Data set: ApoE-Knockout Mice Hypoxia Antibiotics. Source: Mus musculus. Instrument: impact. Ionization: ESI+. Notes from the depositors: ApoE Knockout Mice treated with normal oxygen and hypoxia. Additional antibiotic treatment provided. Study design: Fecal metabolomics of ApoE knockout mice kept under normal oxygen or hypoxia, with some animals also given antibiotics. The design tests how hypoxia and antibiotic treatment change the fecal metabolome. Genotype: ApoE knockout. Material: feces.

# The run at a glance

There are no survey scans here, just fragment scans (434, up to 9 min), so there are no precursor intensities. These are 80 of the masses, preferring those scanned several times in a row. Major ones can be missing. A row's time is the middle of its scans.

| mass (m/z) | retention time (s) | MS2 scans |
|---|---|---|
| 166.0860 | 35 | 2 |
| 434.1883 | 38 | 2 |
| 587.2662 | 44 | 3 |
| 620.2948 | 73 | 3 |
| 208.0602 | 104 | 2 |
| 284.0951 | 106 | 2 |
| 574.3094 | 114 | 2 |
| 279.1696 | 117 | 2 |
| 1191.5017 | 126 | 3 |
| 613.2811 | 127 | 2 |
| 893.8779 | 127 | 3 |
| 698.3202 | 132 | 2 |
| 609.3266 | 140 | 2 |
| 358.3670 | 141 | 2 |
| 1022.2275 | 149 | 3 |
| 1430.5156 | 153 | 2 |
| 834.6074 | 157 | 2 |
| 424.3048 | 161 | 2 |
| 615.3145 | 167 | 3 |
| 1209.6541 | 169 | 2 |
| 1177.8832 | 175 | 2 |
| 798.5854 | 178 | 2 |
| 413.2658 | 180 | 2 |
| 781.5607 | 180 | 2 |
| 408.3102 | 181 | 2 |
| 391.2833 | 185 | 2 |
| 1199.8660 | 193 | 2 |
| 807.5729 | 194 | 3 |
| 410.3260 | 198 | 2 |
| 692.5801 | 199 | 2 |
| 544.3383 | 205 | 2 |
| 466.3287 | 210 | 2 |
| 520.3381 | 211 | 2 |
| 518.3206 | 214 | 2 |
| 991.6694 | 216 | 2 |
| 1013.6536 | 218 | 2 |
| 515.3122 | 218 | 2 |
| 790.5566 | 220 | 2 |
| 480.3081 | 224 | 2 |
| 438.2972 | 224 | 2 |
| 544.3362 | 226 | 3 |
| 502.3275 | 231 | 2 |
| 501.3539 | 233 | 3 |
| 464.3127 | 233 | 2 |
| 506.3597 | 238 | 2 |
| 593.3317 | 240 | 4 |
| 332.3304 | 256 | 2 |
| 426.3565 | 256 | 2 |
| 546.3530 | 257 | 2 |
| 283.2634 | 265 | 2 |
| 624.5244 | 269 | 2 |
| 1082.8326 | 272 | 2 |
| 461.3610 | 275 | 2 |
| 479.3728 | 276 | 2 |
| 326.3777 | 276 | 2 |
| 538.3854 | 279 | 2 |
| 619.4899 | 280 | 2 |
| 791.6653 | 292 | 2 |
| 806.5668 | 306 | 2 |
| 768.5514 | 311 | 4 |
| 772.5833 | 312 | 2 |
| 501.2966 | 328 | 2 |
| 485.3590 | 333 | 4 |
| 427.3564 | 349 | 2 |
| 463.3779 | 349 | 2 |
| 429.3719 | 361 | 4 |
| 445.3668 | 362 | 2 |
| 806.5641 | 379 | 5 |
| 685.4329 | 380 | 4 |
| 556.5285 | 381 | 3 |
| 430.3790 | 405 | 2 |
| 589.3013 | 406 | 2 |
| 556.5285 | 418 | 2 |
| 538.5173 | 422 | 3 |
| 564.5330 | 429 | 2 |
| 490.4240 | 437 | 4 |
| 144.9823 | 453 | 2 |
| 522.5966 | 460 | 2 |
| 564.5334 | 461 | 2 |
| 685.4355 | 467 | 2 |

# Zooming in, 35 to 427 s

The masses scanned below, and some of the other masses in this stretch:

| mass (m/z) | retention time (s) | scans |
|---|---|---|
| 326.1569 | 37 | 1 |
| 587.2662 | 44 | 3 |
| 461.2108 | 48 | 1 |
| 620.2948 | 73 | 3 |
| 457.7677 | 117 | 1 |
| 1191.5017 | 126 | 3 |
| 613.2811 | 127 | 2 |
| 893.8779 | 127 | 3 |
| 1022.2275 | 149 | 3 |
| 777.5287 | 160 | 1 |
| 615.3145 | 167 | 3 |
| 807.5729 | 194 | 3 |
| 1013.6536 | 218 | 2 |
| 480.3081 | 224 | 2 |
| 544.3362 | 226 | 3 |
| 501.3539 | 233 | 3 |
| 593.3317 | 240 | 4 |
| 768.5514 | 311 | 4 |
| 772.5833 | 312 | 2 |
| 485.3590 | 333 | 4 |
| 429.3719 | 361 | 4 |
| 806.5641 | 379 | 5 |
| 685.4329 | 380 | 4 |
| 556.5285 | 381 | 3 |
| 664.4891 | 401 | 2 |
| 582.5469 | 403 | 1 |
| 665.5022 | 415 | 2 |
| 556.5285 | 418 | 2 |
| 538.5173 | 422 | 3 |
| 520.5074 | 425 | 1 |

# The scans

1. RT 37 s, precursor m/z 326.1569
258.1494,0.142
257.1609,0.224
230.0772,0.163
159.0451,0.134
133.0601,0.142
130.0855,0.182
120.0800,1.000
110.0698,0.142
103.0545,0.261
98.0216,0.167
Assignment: Small ions: 120.0800 C8H10N+, 103.0545 C8H7+. Possible markers: 120.0800 (phenylalanine immonium). Formula: undetermined. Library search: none.

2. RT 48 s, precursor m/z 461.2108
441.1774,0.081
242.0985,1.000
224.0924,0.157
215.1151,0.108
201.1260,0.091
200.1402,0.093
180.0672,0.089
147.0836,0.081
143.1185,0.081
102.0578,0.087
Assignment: Formula: undetermined. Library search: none.

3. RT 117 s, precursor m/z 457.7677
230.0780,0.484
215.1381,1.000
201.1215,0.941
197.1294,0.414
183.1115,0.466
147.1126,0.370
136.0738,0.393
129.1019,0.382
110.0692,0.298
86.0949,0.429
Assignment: Small ions: 129.1019 C6H13N2O+. Formula: undetermined. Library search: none.

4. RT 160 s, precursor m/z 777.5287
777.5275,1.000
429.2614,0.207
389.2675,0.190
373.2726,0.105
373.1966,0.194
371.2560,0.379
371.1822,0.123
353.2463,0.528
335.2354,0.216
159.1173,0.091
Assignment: Ion formula probably C48H73O8+.
Peak formulas, by exact mass:
- m/z 335.2354 C24H31O+
- m/z 353.2463 C24H33O2+
- m/z 371.1822 C22H27O5+
- m/z 371.2560 C24H35O3+
- m/z 373.2726 C24H37O3+
- m/z 389.2675 C24H37O4+
- m/z 429.2614 C26H37O5+
- m/z 777.5275 C48H73O8+ (precursor)

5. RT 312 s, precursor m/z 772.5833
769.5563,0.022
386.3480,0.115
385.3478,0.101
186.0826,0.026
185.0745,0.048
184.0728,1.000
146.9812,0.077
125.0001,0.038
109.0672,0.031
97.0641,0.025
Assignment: C43H83NO8P+; most likely C43H82NO8P as [M+H]+. No structure assigned. Likely class: Glycerophospholipids.
Peak formulas, by exact mass:
- m/z 184.0728 C5H15NO4P+

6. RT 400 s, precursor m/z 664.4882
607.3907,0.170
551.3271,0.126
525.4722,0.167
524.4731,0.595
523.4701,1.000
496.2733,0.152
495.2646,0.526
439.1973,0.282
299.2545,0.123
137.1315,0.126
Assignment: Level 3: PE 30:0 | C35H70NO8P | [M+H]+.
Peak formulas, by exact mass:
- m/z 137.1315 C10H17+
- m/z 523.4701 C33H63O4+

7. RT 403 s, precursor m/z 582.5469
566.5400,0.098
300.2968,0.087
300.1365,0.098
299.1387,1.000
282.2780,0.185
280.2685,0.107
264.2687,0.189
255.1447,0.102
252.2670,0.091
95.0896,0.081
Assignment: Ion formula probably C36H72NO4+. This scan alone may not settle the call. Much of the strong signal is not assigned to this ion.

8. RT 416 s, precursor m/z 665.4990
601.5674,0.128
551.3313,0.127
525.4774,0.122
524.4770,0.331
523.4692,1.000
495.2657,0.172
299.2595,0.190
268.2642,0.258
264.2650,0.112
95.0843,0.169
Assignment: Losses from the precursor: C2H8NO4P to 524.4770. Small ions: 95.0843 C7H11+. Formula: undetermined. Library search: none.

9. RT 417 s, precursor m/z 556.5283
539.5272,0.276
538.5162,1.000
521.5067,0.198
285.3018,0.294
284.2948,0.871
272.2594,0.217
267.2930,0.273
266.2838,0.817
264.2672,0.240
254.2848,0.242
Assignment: Level 3: C34H69NO4 | [M+H]+ | Cer 34:0;O3 or isomer. Compound class: ceramide.
Peak formulas, by exact mass:
- m/z 266.2838 C18H36N+
- m/z 284.2948 C18H38NO+
- m/z 538.5162 C34H68NO3+ (loss of H2O)

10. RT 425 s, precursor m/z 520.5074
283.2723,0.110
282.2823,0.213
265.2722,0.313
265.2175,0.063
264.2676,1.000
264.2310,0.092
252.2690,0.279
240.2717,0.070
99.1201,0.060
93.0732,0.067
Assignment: Lipid: Cer 18:1;O2/16:0 (C34H67NO3, [M+H-H2O]+).
Peak formulas, by exact mass:
- m/z 264.2310 C17H30NO+
- m/z 264.2676 C18H34N+

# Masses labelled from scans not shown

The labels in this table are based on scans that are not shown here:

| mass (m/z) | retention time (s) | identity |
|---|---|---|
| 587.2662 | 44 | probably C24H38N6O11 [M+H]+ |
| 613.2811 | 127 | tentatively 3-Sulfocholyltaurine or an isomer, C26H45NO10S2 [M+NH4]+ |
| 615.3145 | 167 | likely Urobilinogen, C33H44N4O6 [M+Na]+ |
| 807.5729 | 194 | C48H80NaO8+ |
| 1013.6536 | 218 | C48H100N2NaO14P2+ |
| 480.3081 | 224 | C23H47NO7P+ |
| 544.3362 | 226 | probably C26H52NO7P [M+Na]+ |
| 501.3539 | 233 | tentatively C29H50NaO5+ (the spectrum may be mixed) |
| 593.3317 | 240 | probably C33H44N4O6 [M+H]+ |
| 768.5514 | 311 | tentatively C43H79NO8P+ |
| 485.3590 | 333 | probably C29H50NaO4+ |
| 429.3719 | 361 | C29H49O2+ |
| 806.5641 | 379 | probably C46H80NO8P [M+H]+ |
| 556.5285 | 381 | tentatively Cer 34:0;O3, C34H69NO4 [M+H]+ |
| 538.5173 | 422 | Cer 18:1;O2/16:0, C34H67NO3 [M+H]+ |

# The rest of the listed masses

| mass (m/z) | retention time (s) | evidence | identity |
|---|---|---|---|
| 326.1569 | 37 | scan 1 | unassigned |
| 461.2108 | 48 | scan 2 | unassigned |
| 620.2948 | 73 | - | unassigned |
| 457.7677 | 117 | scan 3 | unassigned |
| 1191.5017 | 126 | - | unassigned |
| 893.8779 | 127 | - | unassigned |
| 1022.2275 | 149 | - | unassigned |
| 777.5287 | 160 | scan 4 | tentatively C48H73O8+ |
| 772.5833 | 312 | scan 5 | probably C43H82NO8P [M+H]+ |
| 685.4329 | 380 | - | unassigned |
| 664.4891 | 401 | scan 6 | PE 30:0, C35H70NO8P [M+H]+ |
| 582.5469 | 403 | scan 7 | tentatively C36H72NO4+ (the spectrum may be mixed) |
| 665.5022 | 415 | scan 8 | unassigned |
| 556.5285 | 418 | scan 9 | tentatively Cer 34:0;O3 or an isomer, C34H69NO4 [M+H]+ |
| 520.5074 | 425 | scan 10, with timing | probably [M+H-H2O]+ of the molecule that gives 538.5173 (Cer 18:1;O2/16:0) |

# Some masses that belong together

- At 422 s, 2 masses probably come from one molecule, Cer 18:1;O2/16:0 (C34H67NO3): 538.5173 [M+H]+ and 520.5074 [M+H-H2O]+.